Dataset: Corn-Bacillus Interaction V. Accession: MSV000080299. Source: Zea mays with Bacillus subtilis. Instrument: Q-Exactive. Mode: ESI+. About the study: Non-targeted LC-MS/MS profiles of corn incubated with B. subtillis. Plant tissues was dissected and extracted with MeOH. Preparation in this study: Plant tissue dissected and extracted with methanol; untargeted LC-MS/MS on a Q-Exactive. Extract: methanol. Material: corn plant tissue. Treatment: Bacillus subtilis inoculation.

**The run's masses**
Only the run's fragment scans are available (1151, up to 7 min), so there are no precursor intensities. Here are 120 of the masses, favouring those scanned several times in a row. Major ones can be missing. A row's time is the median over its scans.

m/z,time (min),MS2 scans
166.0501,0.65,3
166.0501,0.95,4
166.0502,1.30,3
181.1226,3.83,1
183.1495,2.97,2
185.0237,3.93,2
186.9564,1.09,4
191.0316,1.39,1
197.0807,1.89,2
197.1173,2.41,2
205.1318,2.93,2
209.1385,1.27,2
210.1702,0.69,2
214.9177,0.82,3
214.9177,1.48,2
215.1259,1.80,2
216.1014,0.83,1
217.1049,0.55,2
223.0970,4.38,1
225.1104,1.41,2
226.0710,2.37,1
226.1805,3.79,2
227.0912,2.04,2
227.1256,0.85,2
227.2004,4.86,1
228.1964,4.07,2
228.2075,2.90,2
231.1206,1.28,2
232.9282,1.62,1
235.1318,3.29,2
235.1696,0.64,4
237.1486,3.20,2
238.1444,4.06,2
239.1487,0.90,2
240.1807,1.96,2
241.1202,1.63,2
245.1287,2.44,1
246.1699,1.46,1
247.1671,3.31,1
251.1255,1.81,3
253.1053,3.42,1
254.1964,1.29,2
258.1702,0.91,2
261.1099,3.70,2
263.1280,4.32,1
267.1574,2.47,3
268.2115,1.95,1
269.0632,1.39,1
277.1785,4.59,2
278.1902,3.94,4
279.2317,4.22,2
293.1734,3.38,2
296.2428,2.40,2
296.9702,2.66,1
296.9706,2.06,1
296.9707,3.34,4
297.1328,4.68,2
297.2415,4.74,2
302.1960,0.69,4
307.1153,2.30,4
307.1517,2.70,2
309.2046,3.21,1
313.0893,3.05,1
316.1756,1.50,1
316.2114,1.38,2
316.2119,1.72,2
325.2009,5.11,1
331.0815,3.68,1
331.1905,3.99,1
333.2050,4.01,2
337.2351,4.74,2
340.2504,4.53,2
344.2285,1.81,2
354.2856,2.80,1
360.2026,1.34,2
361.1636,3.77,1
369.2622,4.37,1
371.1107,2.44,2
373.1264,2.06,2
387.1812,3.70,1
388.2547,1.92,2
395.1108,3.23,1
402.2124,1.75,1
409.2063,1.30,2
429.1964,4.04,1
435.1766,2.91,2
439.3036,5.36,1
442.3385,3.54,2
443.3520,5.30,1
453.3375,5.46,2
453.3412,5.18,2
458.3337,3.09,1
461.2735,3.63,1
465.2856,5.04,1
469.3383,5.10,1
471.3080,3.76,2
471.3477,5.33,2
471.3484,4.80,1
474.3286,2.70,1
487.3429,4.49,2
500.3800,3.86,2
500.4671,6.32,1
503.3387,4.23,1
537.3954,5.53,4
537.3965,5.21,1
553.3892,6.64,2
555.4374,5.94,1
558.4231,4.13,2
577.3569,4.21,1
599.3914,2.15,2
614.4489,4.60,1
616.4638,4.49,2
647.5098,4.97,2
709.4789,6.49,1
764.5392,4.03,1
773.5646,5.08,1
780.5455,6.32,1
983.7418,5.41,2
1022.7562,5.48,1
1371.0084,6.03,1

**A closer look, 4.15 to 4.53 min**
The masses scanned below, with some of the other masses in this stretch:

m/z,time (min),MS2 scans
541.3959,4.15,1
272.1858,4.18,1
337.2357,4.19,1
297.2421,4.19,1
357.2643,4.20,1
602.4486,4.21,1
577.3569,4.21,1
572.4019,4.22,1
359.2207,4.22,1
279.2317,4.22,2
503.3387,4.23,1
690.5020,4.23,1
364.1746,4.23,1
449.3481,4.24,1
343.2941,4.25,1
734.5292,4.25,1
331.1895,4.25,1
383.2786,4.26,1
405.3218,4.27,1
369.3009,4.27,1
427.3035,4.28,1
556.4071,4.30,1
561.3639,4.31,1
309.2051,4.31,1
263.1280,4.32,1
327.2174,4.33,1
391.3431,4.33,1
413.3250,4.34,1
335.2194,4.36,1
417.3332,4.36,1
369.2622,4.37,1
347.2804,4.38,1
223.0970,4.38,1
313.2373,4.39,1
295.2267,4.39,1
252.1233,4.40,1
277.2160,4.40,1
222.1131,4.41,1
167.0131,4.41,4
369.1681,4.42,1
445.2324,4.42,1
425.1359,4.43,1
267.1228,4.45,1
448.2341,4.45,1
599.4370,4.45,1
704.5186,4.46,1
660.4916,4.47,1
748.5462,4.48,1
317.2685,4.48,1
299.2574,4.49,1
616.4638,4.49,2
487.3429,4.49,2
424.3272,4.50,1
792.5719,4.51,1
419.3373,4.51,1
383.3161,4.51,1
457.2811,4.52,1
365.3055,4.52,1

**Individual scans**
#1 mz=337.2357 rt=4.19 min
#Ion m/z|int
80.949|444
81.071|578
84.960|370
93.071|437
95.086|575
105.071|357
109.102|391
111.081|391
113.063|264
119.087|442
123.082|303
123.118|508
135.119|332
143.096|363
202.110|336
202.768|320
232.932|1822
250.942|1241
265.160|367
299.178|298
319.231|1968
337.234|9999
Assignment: Low-mass fragments fit 123.118 C9H15+, 111.081 C7H11O+, 95.086 C7H11+, 93.071 C7H9+, 81.071 C6H9+.

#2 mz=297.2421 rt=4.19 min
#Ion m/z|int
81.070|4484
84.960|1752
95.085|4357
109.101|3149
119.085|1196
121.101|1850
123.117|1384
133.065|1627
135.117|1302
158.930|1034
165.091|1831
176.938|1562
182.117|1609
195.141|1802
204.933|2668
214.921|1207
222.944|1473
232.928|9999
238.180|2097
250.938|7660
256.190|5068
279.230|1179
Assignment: The ion is C18H33O3+. This scan alone may not settle the call. Much of the strong signal is not assigned to this ion.

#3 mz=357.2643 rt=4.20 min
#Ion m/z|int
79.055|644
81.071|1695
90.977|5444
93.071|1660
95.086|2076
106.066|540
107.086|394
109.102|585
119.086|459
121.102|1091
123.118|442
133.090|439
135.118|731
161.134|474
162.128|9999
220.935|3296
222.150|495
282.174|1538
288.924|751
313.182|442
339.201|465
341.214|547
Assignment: Low-mass fragments fit 162.128 C11H16N+, 121.102 C9H13+, 109.102 C8H13+, 95.086 C7H11+, 93.071 C7H9+, 81.071 C6H9+, 79.055 C6H7+.

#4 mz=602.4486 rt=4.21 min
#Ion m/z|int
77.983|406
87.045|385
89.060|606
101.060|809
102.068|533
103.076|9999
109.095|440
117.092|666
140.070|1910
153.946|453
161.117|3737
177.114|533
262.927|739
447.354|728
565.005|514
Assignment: C29H64NO11+; most likely C29H60O11 as [M+NH4]+. No structure assigned.

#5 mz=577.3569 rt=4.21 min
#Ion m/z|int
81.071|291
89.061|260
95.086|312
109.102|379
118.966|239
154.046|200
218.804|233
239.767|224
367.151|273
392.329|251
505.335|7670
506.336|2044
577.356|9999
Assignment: Best ion formula, uncertain: C27H54NaO11+. This scan alone may not settle the call.
Structure candidates for C27H54O11 [M+Na]+, most likely first: CCCCCCCCOCCOCCOCCOCCOCCOCCOCCOCCOCCC(=O)O, p=0.32 | other, p=0.68
Annotated peaks: 95.086 C7H11+ | 109.102 C8H13+ | 577.356 C27H54NaO11+ precursor

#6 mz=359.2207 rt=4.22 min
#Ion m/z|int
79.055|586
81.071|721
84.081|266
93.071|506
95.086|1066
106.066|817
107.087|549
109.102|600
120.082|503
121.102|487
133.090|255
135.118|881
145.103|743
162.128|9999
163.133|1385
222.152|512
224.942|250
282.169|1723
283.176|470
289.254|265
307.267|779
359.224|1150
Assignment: Best ion formula, uncertain: C20H32NaO4+. Another ion of the same compound would help confirm this. Much of the strong signal is not assigned to this ion.

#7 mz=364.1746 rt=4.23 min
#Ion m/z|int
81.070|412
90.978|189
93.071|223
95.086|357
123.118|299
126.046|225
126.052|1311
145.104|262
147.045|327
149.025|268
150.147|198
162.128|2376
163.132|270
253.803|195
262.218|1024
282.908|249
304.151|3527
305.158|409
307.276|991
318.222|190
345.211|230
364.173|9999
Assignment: Best ion formula, uncertain: C17H27NNaO6+.
Annotated peaks: 81.070 C6H9+ | 93.071 C7H9+ | 95.086 C7H11+ | 123.118 C9H15+ | 126.052 C4H9NNaO2+ | 147.045 C9H7O2+ | 162.128 C11H16N+ | 304.151 C15H23NNaO4+ (C2H4O2 lost) | 305.158 C15H24NNaO4+• | 364.173 C17H27NNaO6+ precursor

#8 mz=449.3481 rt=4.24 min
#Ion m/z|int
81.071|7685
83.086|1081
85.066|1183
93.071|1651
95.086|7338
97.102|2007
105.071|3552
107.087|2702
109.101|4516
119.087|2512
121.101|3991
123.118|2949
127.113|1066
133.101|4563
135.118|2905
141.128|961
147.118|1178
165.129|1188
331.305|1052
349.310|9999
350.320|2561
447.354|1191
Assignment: Low-mass fragments fit 141.128 C9H17O+, 133.101 C10H13+, 121.101 C9H13+, 109.101 C8H13+, 97.102 C7H13+, 95.086 C7H11+, 93.071 C7H9+, 85.066 C5H9O+, 83.086 C6H11+, 81.071 C6H9+. Candidate ion formulas, none certain: C24H49O7+ 0.39.

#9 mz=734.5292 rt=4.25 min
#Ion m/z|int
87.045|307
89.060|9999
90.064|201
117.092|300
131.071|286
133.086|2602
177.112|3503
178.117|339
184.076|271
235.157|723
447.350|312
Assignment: C35H76NO14+; most likely C35H72O14 as [M+NH4]+. No structure assigned.
Structure candidates for C35H72O14 [M+NH4]+, most likely first: CC(CO)OCC(C)OCC(C)OCC(C)OCC(C)OCC(C)OCC(C)OCC(C)OCC(C)OCCOCCOCCOCCO (in silico), p=0.14 | CCCCCCCCCOCCOCCOCCOCCOCCOCCOCCOCCOCCOCCOCCOCCOCCO, p=0.05 | other, p=0.81
Annotated peaks: 89.060 C4H9O2+ | 133.086 C6H13O3+ | 177.112 C8H17O4+

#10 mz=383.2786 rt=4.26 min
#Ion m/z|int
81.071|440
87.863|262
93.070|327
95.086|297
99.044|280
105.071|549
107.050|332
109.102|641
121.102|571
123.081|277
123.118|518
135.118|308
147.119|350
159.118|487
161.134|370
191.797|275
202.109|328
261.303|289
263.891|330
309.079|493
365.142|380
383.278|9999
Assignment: The ion is C20H40NaO5+. Another ion of the same compound would help confirm this.

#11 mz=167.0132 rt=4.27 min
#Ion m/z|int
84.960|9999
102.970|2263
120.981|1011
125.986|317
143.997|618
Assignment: Reads as inorganic or metal-containing ion.

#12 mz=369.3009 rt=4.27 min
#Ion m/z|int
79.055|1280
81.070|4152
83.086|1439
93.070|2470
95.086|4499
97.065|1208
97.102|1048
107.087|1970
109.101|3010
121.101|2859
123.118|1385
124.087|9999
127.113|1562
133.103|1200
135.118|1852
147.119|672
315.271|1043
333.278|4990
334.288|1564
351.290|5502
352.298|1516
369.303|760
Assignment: The ion is C22H41O4+.
Annotated peaks: 79.055 C6H7+ | 81.070 C6H9+ | 83.086 C6H11+ | 93.070 C7H9+ | 95.086 C7H11+ | 97.065 C6H9O+ | 97.102 C7H13+ | 107.087 C8H11+ | 109.101 C8H13+ | 121.101 C9H13+ | 333.278 C22H37O2+ (2 H2O lost) | 334.288 C22H38O2+• | 351.290 C22H39O3+ (H2O lost) | 369.303 C22H41O4+ precursor

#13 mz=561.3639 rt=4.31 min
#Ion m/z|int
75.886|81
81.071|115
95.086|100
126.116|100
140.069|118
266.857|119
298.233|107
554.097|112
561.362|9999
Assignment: The ion is C27H54NaO10+. Another ion of the same compound would help confirm this.

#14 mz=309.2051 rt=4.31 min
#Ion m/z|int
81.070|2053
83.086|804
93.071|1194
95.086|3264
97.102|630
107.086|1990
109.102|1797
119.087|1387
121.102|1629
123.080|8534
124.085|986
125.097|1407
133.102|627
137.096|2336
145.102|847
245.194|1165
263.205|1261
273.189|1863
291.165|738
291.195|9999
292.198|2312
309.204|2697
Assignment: Best ion formula, uncertain: C18H29O4+.
Annotated peaks: 81.070 C6H9+ | 83.086 C6H11+ | 93.071 C7H9+ | 95.086 C7H11+ | 97.102 C7H13+ | 107.086 C8H11+ | 123.080 C8H11O+ (C10H18O3 lost) | 133.102 C10H13+ (C8H16O4 lost) | 137.096 C9H13O+ (C9H16O3 lost) | 145.102 C11H13+ (C7H16O4 lost) | 291.195 C18H27O3+ (H2O lost) | 309.204 C18H29O4+ precursor

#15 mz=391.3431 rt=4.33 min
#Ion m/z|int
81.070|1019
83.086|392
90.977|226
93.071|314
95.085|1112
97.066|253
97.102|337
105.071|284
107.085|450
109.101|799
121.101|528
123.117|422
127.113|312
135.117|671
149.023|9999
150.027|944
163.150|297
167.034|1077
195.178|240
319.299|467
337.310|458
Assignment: Low-mass fragments fit 135.117 C10H15+, 121.101 C9H13+, 109.101 C8H13+, 95.085 C7H11+, 81.070 C6H9+.

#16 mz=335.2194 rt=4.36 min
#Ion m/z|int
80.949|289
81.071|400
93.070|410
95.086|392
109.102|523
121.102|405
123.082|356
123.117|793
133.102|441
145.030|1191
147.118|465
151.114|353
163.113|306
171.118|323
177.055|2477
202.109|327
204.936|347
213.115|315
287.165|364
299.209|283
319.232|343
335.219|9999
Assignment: Best ion formula, uncertain: C18H32NaO4+.

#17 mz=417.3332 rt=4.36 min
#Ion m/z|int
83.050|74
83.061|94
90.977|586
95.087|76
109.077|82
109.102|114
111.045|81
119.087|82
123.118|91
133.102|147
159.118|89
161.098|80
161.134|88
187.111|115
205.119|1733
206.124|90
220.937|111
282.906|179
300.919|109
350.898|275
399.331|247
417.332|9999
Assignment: Low-mass fragments fit 133.102 C10H13+, 123.118 C9H15+, 109.102 C8H13+, 83.061 C4H7N2+.

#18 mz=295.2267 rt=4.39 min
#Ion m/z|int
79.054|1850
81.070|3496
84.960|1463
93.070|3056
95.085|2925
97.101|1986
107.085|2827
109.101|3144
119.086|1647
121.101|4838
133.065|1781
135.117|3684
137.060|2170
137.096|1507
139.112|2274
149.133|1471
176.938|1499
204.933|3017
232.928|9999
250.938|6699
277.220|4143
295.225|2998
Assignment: Best ion formula, uncertain: C18H31O3+.
Annotated peaks: 79.054 C6H7+ | 81.070 C6H9+ | 93.070 C7H9+ | 95.085 C7H11+ | 97.101 C7H13+ (C11H18O3 lost) | 107.085 C8H11+ (C10H20O3 lost) | 109.101 C8H13+ (C10H18O3 lost) | 119.086 C9H11+ (C9H20O3 lost) | 121.101 C9H13+ (C9H18O3 lost) | 133.065 C9H9O+ | 135.117 C10H15+ (C8H16O3 lost) | 137.060 C8H9O2+ (C10H22O lost) | 137.096 C9H13O+ (C9H18O2 lost) | 139.112 C9H15O+ (C9H16O2 lost) | 149.133 C11H17+ (C7H14O3 lost) | 295.225 C18H31O3+ precursor

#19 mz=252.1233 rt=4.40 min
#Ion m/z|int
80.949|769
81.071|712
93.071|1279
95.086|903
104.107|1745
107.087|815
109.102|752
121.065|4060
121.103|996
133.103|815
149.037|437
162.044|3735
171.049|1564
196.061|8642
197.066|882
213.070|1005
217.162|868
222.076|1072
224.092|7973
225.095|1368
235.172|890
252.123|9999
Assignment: Tentatively CCOC(=O)c1cc(C(=O)OCC)c(C)nc1C or a related isomer (C13H17NO4, [M+H]+).
Structure candidates for C13H17NO4 [M+H]+, most likely first: CCOC(=O)c1cc(C(=O)OCC)c(C)nc1C, p=0.35 | other, p=0.65
Annotated peaks: 81.071 C6H9+ (C7H9NO4 lost) | 93.071 C7H9+ (C6H9NO4 lost) | 95.086 C7H11+ (C6H7NO4 lost) | 104.107 C5H14NO+ (C8H4O3 lost) | 121.065 C8H9O+ (C5H9NO3 lost) | 196.061 C9H10NO4+ (C4H8 lost) | 222.076 C11H12NO4+ (C2H6 lost) | 224.092 C11H14NO4+ (C2H4 lost) | 252.123 C13H18NO4+ precursor

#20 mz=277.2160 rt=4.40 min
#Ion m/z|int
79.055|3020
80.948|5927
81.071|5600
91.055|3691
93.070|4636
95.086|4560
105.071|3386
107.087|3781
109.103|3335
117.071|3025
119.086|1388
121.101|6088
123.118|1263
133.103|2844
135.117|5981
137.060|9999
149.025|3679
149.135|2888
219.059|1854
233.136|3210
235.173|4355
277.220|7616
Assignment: Candidate ion formulas, none certain: C18H29O2+ 0.86. Under C18H29O2+: fragments: 137.060 C8H9O2+, 135.117 C10H15+, 121.101 C9H13+, 119.086 C9H11+, 95.086 C7H11+, 93.070 C7H9+, 91.055 C7H7+, 81.071 C6H9+, 79.055 C6H7+.

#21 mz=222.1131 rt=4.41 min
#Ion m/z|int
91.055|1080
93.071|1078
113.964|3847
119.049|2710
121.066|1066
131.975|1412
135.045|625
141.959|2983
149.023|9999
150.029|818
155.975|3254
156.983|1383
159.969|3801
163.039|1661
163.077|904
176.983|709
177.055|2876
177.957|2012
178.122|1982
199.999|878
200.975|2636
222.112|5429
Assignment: The ion is C12H16NO3+. This scan alone may not settle the call.

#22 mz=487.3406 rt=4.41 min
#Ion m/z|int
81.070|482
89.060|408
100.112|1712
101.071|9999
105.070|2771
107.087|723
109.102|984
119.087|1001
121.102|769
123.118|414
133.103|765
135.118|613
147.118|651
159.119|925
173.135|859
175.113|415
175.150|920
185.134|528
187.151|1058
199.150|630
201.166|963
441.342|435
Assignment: Low-mass fragments fit 107.087 C8H11+, 105.070 C8H9+, 101.071 C4H9N2O+, 100.112 C6H14N+.

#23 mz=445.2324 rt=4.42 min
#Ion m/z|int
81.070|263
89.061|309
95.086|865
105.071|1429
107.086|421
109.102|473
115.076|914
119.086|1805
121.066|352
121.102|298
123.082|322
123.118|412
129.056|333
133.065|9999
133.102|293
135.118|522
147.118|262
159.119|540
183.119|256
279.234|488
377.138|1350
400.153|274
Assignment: Low-mass fragments fit 135.118 C10H15+, 119.086 C9H11+, 115.076 C6H11O2+, 95.086 C7H11+.

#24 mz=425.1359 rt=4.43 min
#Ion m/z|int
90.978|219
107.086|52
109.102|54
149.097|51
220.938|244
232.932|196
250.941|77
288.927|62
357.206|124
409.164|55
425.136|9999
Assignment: Low-mass fragments fit 109.102 C8H13+, 107.086 C8H11+.

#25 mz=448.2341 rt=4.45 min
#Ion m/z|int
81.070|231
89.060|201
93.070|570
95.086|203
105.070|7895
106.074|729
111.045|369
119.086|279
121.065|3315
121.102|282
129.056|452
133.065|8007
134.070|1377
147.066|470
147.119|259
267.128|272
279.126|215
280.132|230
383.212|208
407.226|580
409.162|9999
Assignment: C24H34NO7+; most likely C24H30O7 as [M+NH4]+. No structure assigned. This scan alone may not settle the call.
Annotated peaks: 93.070 C7H9+ | 105.070 C8H9+ | 121.065 C8H9O+ | 129.056 C6H9O3+ | 133.065 C9H9O+ | 147.066 C6H11O4+

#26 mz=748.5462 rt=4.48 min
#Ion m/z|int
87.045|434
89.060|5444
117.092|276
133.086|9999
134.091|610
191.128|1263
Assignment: Best ion formula, uncertain: C36H78NO14+. Likely class: Organooxygen compounds.
Annotated peaks: 87.045 C4H7O2+ | 89.060 C4H9O2+ | 133.086 C6H13O3+ | 191.128 C9H19O4+

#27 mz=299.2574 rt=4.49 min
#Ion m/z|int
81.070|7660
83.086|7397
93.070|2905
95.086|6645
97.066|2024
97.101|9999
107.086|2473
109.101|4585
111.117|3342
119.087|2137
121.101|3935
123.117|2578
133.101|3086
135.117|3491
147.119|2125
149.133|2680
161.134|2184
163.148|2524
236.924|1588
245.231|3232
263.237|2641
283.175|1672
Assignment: C18H35O3+; most likely C18H34O3 as [M+H]+. No structure assigned.
Structure candidates for C18H34O3 [M+H]+, most likely first: FA 18:1+1O, CCCCCCCCC1OC1CCCCCCCC(=O)O, p=0.15 | 10-Oxooctadecanoic acid, CCCCCCCCC(=O)CCCCCCCCC(=O)O, p=0.05 | 12-Oxooctadecanoic acid, CCCCCCC(=O)CCCCCCCCCCC(=O)O, p=0.04 | other, p=0.76
Annotated peaks: 81.070 C6H9+ | 83.086 C6H11+ | 93.070 C7H9+ | 95.086 C7H11+ | 97.066 C6H9O+ | 97.101 C7H13+ | 107.086 C8H11+ | 109.101 C8H13+ (C10H22O3 lost) | 111.117 C8H15+ (C10H20O3 lost) | 121.101 C9H13+ | 123.117 C9H15+ (C9H20O3 lost) | 133.101 C10H13+ | 135.117 C10H15+ | 149.133 C11H17+ | 163.148 C12H19+ | 263.237 C18H31O+ (2 H2O lost)

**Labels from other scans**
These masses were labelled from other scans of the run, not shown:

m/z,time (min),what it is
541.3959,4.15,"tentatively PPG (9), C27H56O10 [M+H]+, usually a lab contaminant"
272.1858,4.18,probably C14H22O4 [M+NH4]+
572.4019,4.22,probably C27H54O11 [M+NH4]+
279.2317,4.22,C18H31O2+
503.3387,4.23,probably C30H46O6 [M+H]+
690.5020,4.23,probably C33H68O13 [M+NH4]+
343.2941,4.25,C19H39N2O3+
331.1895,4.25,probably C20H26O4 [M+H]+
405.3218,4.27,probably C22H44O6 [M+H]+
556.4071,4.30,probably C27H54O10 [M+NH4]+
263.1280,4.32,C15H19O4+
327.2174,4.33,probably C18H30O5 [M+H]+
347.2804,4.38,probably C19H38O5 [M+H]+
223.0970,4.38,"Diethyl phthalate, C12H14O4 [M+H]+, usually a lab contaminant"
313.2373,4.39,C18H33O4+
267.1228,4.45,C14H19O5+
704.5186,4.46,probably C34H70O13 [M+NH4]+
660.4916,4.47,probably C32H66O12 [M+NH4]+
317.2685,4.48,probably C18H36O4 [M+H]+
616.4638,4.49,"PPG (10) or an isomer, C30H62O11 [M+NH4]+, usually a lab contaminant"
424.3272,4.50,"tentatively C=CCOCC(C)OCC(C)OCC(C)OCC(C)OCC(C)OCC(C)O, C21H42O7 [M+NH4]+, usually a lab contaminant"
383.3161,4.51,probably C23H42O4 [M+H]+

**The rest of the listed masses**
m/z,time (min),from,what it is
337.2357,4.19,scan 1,unlabelled
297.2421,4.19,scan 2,probably C18H33O3+ (the spectrum may be mixed)
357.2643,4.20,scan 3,unlabelled
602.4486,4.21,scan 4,probably C29H60O11 [M+NH4]+
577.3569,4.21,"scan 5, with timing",probably [M+Na]+ of the molecule that gives 572.4019 (C27H54O11)
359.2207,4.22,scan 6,tentatively C20H32NaO4+ (the spectrum may be mixed)
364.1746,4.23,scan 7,tentatively C17H27NNaO6+
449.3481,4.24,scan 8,unlabelled
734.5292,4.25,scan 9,probably C35H72O14 [M+NH4]+
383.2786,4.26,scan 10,probably C20H40NaO5+
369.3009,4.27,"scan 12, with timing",probably [M+H-2H2O]+ of the molecule that gives 405.3218 (C22H44O6)
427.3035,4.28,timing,probably [M+Na]+ of the molecule that gives 405.3218 (C22H44O6)
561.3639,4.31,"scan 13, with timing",probably [M+Na]+ of the molecule that gives 556.4071 (C27H54O10)
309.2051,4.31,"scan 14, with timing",probably [M+H-H2O]+ of the molecule that gives 327.2174 (C18H30O5)
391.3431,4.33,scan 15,unlabelled
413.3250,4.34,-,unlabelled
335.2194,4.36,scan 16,tentatively C18H32NaO4+
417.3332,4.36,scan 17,unlabelled
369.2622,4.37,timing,probably [M+Na]+ of the molecule that gives 347.2804 (C19H38O5)
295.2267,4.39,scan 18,tentatively C18H31O3+
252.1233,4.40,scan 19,"tentatively CCOC(=O)c1cc(C(=O)OCC)c(C)nc1C or an isomer, C13H17NO4 [M+H]+"
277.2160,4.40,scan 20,unlabelled
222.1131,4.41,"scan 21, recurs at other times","probably C12H16NO3+ (perhaps background, or a peak's tail)"
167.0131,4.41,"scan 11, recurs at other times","probably an inorganic or metal-containing ion (perhaps background, or a peak's tail)"
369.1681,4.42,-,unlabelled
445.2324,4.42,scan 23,unlabelled
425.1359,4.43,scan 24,unlabelled
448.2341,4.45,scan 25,probably C24H30O7 [M+NH4]+
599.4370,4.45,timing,"probably [M+H]+ of the molecule that gives 616.4638 (PPG (10) or an isomer), usually a lab contaminant"
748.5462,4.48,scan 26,tentatively C36H78NO14+
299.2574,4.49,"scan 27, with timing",probably [M+H-H2O]+ of the molecule that gives 317.2685 (C18H36O4)
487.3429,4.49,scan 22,unlabelled
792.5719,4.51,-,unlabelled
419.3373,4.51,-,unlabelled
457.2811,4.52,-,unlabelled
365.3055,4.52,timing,probably [M+H-H2O]+ of the molecule that gives 383.3161 (C23H42O4)

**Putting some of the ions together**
- At 4.22 min, 2 masses probably come from one molecule, C27H54O11: 572.4019 [M+NH4]+ and 577.3569 [M+Na]+.
- At 4.27 min, 3 masses probably come from one molecule, C22H44O6: 405.3218 [M+H]+, 427.3035 [M+Na]+ and 369.3009 [M+H-2H2O]+.
- At 4.30 min, 2 masses probably come from one molecule, C27H54O10: 556.4071 [M+NH4]+ and 561.3639 [M+Na]+.
- At 4.33 min, 2 masses probably come from one molecule, C18H30O5: 327.2174 [M+H]+ and 309.2051 [M+H-H2O]+.
- At 4.38 min, 2 masses probably come from one molecule, C19H38O5: 347.2804 [M+H]+ and 369.2622 [M+Na]+.
- At 4.48 min, 2 masses probably come from one molecule, C18H36O4: 317.2685 [M+H]+ and 299.2574 [M+H-H2O]+.
- At 4.49 min, 2 masses probably come from one molecule, PPG (10) or an isomer (C30H62O11), usually a lab contaminant: 616.4638 [M+NH4]+ and 599.4370 [M+H]+.
- At 4.51 min, 2 masses probably come from one molecule, C23H42O4: 383.3161 [M+H]+ and 365.3055 [M+H-H2O]+.